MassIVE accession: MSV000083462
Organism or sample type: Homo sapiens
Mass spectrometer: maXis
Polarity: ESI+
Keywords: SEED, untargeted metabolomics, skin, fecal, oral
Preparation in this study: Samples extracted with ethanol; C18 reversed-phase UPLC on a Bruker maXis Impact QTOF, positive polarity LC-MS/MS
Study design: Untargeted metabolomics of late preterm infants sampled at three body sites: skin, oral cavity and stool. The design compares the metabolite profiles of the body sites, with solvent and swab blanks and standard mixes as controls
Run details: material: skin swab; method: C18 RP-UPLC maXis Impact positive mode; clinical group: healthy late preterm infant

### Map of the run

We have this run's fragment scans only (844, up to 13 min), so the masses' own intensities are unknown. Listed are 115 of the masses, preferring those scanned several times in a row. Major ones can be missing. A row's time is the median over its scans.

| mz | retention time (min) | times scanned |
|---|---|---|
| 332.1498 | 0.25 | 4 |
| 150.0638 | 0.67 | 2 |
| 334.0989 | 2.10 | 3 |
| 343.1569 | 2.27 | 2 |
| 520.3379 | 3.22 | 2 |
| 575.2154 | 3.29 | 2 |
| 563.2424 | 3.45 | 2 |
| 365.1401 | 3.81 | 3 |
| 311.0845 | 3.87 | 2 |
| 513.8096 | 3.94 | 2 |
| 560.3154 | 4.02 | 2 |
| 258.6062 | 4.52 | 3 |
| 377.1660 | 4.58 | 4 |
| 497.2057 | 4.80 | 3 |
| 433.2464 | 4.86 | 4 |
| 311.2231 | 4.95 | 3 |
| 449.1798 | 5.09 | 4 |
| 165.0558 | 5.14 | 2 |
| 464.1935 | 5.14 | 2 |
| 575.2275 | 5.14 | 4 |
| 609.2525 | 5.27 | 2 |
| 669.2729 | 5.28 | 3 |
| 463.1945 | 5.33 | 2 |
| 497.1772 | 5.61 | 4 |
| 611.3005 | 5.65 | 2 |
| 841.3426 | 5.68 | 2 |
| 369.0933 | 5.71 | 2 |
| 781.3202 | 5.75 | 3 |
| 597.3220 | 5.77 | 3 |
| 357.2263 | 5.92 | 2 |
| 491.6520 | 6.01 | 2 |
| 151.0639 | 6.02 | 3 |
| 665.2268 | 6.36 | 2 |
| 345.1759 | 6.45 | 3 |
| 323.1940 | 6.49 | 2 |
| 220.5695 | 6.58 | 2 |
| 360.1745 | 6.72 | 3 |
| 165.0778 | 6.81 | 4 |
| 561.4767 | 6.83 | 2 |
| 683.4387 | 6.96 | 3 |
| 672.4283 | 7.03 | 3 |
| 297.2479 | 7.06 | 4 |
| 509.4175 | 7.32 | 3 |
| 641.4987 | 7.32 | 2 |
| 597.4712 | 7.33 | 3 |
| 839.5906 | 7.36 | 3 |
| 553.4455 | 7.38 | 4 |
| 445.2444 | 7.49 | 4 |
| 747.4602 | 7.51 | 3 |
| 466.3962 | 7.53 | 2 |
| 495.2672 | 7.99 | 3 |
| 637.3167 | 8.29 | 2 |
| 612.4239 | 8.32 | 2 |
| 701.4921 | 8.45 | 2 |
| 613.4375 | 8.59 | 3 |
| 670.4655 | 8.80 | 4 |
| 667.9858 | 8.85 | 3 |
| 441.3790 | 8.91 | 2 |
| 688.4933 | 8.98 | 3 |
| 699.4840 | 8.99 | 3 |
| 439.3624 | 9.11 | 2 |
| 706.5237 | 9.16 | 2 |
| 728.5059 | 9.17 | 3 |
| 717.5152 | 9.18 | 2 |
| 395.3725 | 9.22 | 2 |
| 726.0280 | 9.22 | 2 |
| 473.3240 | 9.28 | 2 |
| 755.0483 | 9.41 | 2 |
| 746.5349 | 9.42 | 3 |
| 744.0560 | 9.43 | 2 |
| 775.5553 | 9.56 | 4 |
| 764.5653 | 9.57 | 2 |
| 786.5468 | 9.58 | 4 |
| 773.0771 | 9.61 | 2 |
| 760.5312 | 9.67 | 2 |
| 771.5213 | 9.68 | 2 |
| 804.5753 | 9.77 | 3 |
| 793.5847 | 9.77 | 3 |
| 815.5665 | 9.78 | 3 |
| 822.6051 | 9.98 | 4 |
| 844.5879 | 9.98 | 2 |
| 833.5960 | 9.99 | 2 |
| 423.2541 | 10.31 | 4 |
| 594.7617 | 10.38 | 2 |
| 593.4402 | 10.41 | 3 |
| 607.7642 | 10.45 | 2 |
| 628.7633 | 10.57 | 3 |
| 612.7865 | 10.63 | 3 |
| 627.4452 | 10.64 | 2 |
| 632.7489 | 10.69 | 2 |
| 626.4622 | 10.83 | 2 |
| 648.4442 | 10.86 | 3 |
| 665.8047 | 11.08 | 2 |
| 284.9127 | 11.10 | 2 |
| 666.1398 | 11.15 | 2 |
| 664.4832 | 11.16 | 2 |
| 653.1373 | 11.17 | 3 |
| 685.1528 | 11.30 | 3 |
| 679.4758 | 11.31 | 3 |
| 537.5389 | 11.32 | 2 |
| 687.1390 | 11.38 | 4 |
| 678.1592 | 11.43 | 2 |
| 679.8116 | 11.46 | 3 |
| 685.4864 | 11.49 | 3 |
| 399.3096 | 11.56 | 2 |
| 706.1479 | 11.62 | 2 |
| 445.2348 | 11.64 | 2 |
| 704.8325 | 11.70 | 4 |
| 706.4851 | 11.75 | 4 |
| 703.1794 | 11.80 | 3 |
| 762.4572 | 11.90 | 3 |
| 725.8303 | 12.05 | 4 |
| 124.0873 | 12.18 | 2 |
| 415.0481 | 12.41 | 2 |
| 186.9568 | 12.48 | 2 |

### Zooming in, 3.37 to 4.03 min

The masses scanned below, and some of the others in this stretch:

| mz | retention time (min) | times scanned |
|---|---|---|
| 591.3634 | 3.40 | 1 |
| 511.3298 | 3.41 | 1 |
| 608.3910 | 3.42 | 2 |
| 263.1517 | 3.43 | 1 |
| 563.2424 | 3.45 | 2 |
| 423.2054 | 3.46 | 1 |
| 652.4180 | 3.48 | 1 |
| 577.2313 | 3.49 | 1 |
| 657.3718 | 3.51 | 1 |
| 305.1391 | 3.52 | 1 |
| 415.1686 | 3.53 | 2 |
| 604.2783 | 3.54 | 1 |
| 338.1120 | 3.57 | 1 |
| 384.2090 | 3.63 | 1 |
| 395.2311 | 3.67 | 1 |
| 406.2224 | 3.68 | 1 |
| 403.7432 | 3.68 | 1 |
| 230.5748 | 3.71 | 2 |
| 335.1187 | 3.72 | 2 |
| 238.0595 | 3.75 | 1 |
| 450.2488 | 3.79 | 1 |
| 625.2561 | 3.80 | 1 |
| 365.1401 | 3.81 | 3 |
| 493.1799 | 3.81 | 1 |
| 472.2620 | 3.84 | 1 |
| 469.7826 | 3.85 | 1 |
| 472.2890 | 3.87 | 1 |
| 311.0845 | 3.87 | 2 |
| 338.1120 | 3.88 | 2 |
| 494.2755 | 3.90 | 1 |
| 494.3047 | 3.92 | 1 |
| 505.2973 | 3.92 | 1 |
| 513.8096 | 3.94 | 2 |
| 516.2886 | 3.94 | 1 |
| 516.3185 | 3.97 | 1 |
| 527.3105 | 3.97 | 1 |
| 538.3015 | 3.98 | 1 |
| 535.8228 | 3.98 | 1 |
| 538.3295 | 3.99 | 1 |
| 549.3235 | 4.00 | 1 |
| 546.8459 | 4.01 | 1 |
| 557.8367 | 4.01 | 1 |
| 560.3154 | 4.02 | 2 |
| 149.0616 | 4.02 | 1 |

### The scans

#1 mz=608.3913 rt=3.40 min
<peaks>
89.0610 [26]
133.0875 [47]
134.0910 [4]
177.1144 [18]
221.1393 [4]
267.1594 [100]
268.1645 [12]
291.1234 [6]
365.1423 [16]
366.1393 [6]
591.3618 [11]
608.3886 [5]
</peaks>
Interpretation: [M+NH4]+ of C26H54O14; best candidate, uncertain: HO-PEG13-OH, OCCOCCOCCOCCOCCOCCOCCOCCOCCOCCOCCOCCOCCO.
Chance of each structure for C26H54O14 [M+NH4]+: HO-PEG13-OH, OCCOCCOCCOCCOCCOCCOCCOCCOCCOCCOCCOCCOCCO (0.68) | not listed (0.32)
Peak formulas, by exact mass: 608.3886 C26H58NO14+ precursor | 591.3618 C26H55O14+ (loss of NH3) | 291.1234 C16H19O5+ | 267.1594 C15H23O4+ | 221.1393 C10H21O5+ | 133.0875 C6H13O3+ | 89.0610 C4H9O2+

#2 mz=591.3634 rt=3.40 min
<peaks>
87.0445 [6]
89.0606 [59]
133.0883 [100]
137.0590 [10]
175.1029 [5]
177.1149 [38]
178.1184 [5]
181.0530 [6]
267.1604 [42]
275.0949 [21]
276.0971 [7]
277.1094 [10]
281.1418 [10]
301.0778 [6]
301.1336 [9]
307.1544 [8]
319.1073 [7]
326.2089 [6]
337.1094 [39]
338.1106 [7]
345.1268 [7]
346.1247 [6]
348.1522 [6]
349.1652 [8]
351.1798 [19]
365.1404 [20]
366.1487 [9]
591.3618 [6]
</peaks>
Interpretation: Comes out with scan 1, and together they fit one molecule, C26H54O14, as [M+NH4]+ there and [M+H]+ here. That would make the ion C26H55O14+.

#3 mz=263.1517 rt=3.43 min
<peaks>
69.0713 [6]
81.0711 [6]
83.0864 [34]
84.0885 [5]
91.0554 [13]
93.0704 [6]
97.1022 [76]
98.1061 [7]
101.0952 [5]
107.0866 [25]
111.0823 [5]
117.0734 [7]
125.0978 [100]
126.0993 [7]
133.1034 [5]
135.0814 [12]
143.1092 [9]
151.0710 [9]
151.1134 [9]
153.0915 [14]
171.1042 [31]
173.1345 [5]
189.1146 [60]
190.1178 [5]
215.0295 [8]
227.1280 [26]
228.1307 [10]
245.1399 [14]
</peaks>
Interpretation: A weak lead: MG 9:1;O2, C12H22O6, [M+H]+. This scan alone may not settle the call.
Peak formulas, by exact mass: 245.1399 C12H21O5+ (loss of H2O) | 227.1280 C12H19O4+ (loss of 2 H2O) | 189.1146 C9H17O4+ (loss of C3H6O2) | 153.0915 C9H13O2+ | 151.1134 C10H15O+ | 135.0814 C9H11O+ | 125.0978 C8H13O+ (loss of C4H10O5) | 111.0823 C7H11O+ (loss of C5H12O5) | 107.0866 C8H11+ | 101.0952 C6H13O+ (loss of C6H10O5) | 97.1022 C7H13+ (loss of C5H10O6) | 93.0704 C7H9+ | 91.0554 C7H7+ | 83.0864 C6H11+ (loss of C6H12O6) | 81.0711 C6H9+ (loss of C6H14O6) | 69.0713 C5H9+ (loss of C7H14O6)

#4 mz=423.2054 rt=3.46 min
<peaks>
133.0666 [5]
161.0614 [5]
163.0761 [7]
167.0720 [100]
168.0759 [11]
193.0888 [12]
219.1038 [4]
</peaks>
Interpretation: [M+H]+ of C22H30O8; best candidate, uncertain: 5,5'-Dimethoxysecoisolariciresinol, COc1cc(CC(CO)C(CO)Cc2cc(OC)c(O)c(OC)c2)cc(OC)c1O. This scan alone may not settle the call.
Chance of each structure for C22H30O8 [M+H]+: 5,5'-Dimethoxysecoisolariciresinol, COc1cc(CC(CO)C(CO)Cc2cc(OC)c(O)c(OC)c2)cc(OC)c1O (0.53) | COc1cc(CC(O)C(O)CC(O)CCc2cc(OC)c(O)c(OC)c2)ccc1O (0.03) | not listed (0.44)
Peak formulas, by exact mass: 219.1038 C13H15O3+ | 167.0720 C9H11O3+ | 163.0761 C10H11O2+ | 161.0614 C10H9O2+ | 133.0666 C9H9O+

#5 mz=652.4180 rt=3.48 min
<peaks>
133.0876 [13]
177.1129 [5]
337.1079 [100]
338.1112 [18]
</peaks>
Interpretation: Best ion formula, uncertain: C28H62NO15+.

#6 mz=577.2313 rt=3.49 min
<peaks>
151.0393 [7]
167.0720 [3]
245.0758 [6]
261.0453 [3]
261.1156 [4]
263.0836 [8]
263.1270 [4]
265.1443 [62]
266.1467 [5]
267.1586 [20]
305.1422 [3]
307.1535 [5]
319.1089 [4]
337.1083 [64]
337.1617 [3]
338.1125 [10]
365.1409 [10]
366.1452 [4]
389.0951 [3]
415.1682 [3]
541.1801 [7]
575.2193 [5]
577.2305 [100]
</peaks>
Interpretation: Ion C27H38NaO12+, likely [M+Na]+ of C27H38O12; structure open. This ion alone may not settle the call.
Peak formulas, by exact mass: 577.2305 C27H38NaO12+ precursor | 305.1422 C17H21O5+ | 261.1156 C15H17O4+ | 261.0453 C6H13O11+ | 167.0720 C9H11O3+ | 151.0393 C8H7O3+

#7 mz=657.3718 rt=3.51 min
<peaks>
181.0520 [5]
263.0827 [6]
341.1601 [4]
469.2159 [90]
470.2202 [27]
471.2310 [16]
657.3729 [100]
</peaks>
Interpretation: Best ion formula, uncertain: C28H58NaO15+. This ion alone may not settle the call.

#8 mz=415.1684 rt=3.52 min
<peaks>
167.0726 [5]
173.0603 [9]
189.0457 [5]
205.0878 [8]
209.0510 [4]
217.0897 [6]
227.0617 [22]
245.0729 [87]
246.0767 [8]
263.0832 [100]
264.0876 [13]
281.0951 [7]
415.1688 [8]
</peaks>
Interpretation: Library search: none. Ranked ion formulas (unconfirmed): C22H27N2O4S+, score 0.45.

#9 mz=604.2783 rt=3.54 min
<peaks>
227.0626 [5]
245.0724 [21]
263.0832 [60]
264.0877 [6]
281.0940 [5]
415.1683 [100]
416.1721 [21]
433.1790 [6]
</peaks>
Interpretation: Best ion formula, uncertain: C30H39N5NaO7+. This ion alone may not settle the call.

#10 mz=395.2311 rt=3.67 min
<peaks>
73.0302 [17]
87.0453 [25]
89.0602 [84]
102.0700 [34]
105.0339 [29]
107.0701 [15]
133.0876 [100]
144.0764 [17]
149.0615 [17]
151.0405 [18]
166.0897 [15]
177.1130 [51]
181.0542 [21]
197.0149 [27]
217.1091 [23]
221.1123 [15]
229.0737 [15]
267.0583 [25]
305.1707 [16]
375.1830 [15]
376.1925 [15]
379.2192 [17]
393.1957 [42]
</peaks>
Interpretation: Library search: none. Formula: undetermined. Low-mass fragments fit 107.0701 C4H11O3+, 89.0602 C4H9O2+, 87.0453 C4H7O2+, 73.0302 C3H5O2+. Possible markers: 89.0602 (polyethylene glycol unit).

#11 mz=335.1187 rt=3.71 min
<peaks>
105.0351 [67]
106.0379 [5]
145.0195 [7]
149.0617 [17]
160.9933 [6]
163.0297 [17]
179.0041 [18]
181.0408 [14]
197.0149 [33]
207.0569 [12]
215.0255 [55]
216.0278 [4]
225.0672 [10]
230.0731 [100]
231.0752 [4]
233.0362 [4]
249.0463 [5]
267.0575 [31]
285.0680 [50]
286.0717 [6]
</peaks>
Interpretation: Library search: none. Ranked ion formulas (unconfirmed): C15H19N4O3S+, score 0.14. Neutral losses: C5H8 to 267.0575.

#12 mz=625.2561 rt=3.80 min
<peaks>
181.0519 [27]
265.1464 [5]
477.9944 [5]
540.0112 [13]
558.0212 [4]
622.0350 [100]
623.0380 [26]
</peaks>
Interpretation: Best ion formula, uncertain: C30H41O14+. Much of the strong signal is not assigned to this ion.

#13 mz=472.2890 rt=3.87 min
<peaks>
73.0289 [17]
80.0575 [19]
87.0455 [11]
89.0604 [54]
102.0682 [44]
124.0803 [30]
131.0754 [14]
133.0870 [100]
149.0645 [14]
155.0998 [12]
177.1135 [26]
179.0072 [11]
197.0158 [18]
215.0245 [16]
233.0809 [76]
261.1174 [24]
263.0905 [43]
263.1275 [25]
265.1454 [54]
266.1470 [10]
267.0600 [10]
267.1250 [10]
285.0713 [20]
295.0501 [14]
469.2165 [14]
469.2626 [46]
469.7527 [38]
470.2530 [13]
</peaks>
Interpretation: Best ion formula, uncertain: C24H42NO8+. This scan alone may not settle the call.
Peak formulas, by exact mass: 267.1250 C14H19O5+ | 265.1454 C15H21O4+ | 233.0809 C13H13O4+ | 177.1135 C8H17O4+ | 133.0870 C6H13O3+ | 89.0604 C4H9O2+ | 87.0455 C4H7O2+ | 73.0289 C3H5O2+

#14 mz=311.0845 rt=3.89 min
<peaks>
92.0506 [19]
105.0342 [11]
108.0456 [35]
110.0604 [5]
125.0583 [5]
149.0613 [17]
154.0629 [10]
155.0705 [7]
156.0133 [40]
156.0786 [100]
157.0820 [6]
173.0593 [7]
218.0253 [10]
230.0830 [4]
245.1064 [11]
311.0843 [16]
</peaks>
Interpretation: [M+H]+ of C12H14N4O4S; best candidate, uncertain: Sulfadimethoxine, COc1cc(NS(=O)(=O)c2ccc(N)cc2)nc(OC)n1. This scan alone may not settle the call.
Chance of each structure for C12H14N4O4S [M+H]+: Sulfadimethoxine, COc1cc(NS(=O)(=O)c2ccc(N)cc2)nc(OC)n1 (0.60) | sulphamoprine, COc1cc(OC)nc(NS(=O)(=O)c2ccc(N)cc2)n1 (0.07) | Sulfadoxine, COc1ncnc(NS(=O)(=O)c2ccc(N)cc2)c1OC (0.04) | not listed (0.29)
Peak formulas, by exact mass: 311.0843 C12H15N4O4S+ precursor | 245.1064 C12H13N4O2+ (loss of H2O2S) | 156.0133 C6H6NO2S+ (loss of C6H9N3O2) | 155.0705 C8H11O3+ (loss of C4H4N4OS) | 149.0613 C9H9O2+ (loss of C3H6N4O2S) | 110.0604 C6H8NO+ | 108.0456 C6H6NO+ | 105.0342 C7H5O+ | 92.0506 C6H6N+

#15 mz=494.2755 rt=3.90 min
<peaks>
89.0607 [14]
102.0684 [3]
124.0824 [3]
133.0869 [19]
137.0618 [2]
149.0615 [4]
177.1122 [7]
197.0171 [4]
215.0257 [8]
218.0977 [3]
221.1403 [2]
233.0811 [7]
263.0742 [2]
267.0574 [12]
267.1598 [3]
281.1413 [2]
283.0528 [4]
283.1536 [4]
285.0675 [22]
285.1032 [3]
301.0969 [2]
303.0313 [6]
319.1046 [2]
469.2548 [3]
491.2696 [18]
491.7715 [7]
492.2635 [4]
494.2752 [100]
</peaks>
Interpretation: Best ion formula, uncertain: C24H41NNaO8+. This ion alone may not settle the call.

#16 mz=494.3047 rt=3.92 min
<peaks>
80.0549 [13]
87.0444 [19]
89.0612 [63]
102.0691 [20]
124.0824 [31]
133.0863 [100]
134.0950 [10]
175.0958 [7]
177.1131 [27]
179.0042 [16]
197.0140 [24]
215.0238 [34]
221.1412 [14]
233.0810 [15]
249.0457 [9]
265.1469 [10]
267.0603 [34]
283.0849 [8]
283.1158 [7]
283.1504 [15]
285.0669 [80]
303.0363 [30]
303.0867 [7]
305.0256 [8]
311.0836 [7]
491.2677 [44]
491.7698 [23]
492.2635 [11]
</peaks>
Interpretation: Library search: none. Formula: undetermined. Low-mass fragments fit 89.0612 C4H9O2+, 87.0444 C4H7O2+. Possible markers: 89.0612 (polyethylene glycol unit).

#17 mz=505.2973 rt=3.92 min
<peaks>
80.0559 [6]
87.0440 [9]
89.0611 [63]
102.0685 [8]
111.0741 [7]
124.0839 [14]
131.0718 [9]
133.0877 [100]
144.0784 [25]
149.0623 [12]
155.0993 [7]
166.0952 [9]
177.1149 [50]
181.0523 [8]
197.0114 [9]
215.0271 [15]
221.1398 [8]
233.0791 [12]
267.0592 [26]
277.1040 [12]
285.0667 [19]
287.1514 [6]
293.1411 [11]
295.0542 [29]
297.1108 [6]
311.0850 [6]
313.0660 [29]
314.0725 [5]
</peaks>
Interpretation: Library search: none. Formula: undetermined. Low-mass fragments fit 89.0611 C4H9O2+, 87.0440 C4H7O2+. Possible markers: 89.0611 (polyethylene glycol unit).

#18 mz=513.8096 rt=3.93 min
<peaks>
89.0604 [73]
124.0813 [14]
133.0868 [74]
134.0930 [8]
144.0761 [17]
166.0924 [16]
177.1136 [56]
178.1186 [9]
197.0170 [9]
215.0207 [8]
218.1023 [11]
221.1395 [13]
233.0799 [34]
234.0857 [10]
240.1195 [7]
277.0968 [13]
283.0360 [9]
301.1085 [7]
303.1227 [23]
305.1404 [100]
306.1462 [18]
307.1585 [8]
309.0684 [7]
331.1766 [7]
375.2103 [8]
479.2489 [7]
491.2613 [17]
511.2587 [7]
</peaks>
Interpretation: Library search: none. Formula: undetermined. Low-mass fragments fit 89.0604 C4H9O2+. Possible markers: 89.0604 (polyethylene glycol unit).

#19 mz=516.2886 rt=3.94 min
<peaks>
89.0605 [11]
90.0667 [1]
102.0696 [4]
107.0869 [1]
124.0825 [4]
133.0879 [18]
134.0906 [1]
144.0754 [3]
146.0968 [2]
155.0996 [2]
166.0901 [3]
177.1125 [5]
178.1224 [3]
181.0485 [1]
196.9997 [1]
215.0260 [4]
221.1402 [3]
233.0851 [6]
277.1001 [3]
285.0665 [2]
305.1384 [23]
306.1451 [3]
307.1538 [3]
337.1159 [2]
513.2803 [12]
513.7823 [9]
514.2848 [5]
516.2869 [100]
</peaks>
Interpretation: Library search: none. Formula: undetermined. Low-mass fragments fit 144.0754 C5H10N3O2+, 107.0869 C8H11+, 89.0605 C4H9O2+. Possible markers: 89.0605 (polyethylene glycol unit).

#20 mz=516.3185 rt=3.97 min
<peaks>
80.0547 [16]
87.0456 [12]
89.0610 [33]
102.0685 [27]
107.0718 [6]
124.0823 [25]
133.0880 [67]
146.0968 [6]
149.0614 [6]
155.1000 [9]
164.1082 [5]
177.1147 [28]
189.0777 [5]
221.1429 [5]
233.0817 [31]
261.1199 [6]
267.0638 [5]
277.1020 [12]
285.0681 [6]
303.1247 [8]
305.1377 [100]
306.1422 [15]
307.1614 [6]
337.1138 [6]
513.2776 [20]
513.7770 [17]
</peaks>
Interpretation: Best ion formula, uncertain: C26H46NO9+. This scan alone may not settle the call.

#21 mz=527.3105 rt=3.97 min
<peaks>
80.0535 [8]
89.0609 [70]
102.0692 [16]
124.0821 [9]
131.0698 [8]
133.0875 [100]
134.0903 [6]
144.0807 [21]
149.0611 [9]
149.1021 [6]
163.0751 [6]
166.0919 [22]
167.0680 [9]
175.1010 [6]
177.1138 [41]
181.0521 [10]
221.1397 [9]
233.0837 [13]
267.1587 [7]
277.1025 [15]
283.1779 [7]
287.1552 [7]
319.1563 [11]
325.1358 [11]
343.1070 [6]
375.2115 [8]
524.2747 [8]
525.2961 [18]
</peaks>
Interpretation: Best ion formula, uncertain: C24H47O12+.
Peak formulas, by exact mass: 283.1779 C12H27O7+ | 267.1587 C15H23O4+ | 233.0837 C13H13O4+ | 221.1397 C10H21O5+ | 177.1138 C8H17O4+ | 163.0751 C10H11O2+ | 149.0611 C9H9O2+ | 133.0875 C6H13O3+ | 131.0698 C6H11O3+ | 89.0609 C4H9O2+

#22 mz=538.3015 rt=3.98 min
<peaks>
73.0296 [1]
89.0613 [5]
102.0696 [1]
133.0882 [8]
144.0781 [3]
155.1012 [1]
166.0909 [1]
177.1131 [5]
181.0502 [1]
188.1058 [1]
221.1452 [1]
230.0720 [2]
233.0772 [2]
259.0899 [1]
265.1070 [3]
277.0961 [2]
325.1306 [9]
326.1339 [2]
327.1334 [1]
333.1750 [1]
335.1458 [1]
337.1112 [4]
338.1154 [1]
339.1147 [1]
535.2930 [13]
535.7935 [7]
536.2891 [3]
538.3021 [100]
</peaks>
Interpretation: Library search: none. Formula: undetermined. Low-mass fragments fit 89.0613 C4H9O2+, 73.0296 C3H5O2+. Possible markers: 89.0613 (polyethylene glycol unit).

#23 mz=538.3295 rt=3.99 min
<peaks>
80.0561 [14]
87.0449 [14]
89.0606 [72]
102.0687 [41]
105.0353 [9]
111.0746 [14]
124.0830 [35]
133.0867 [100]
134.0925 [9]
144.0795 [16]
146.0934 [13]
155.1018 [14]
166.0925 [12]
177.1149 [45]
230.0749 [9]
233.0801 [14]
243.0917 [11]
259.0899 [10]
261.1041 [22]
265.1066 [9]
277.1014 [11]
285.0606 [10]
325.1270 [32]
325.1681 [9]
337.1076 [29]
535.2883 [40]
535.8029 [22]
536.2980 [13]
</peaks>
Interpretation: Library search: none. Formula: undetermined. Low-mass fragments fit 89.0606 C4H9O2+, 87.0449 C4H7O2+. Possible markers: 89.0606 (polyethylene glycol unit).

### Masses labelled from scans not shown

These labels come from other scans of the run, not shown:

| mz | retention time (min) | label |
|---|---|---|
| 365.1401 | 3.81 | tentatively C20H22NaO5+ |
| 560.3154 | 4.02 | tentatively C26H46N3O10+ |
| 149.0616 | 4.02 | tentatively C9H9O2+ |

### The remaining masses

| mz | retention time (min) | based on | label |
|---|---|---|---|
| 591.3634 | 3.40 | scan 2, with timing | probably [M+H]+ of the molecule that gives 608.3910 (tentatively HO-PEG13-OH), usually a lab contaminant |
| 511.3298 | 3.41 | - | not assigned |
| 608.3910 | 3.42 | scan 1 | tentatively HO-PEG13-OH, C26H54O14 [M+NH4]+, usually a lab contaminant |
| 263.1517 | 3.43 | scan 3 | tentatively MG 9:1;O2, C12H22O6 [M+H]+ |
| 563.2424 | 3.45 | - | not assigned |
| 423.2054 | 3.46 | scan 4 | tentatively 5,5'-Dimethoxysecoisolariciresinol, C22H30O8 [M+H]+ |
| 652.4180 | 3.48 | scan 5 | tentatively C28H62NO15+ |
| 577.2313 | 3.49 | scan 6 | probably C27H38O12 [M+Na]+ |
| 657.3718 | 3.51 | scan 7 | tentatively C28H58NaO15+ |
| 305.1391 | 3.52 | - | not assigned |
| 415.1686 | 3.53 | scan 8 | not assigned |
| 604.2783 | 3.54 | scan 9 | tentatively C30H39N5NaO7+ |
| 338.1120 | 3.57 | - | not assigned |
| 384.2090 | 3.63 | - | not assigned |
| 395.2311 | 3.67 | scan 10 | not assigned |
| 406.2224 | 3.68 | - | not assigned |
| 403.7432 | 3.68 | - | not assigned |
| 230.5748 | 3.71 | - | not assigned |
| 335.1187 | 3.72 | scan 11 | not assigned |
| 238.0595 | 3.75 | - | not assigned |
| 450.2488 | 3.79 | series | likely a PEG-type polymer or detergent, one of a series 44.026 Da apart in neutral mass |
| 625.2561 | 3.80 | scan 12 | tentatively C30H41O14+ (the spectrum may be mixed) |
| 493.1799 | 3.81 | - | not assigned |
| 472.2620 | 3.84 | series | likely a PEG-type polymer or detergent, one of a series 44.026 Da apart in neutral mass |
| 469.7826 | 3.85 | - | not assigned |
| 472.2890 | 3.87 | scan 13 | tentatively C24H42NO8+ |
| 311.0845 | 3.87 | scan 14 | tentatively Sulfadimethoxine, C12H14N4O4S [M+H]+, often an added standard |
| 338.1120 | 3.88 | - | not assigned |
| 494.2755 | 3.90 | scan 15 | tentatively C24H41NNaO8+, in a PEG-type series, so probably a contaminant |
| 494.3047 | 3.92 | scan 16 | not assigned |
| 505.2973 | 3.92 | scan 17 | not assigned |
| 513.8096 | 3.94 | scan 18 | not assigned |
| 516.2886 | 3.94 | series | likely a PEG-type polymer or detergent, one of a series 44.026 Da apart in neutral mass |
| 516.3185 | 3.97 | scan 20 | tentatively C26H46NO9+ |
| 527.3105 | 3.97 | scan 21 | tentatively C24H47O12+ |
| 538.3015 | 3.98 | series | likely a PEG-type polymer or detergent, one of a series 44.026 Da apart in neutral mass |
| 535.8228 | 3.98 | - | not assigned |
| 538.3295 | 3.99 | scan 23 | not assigned |
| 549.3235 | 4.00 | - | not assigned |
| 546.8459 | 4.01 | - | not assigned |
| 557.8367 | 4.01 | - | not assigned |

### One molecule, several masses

- At 3.42 min, 2 masses probably come from one molecule, tentatively HO-PEG13-OH (C26H54O14), usually a lab contaminant: 608.3910 [M+NH4]+ and 591.3634 [M+H]+.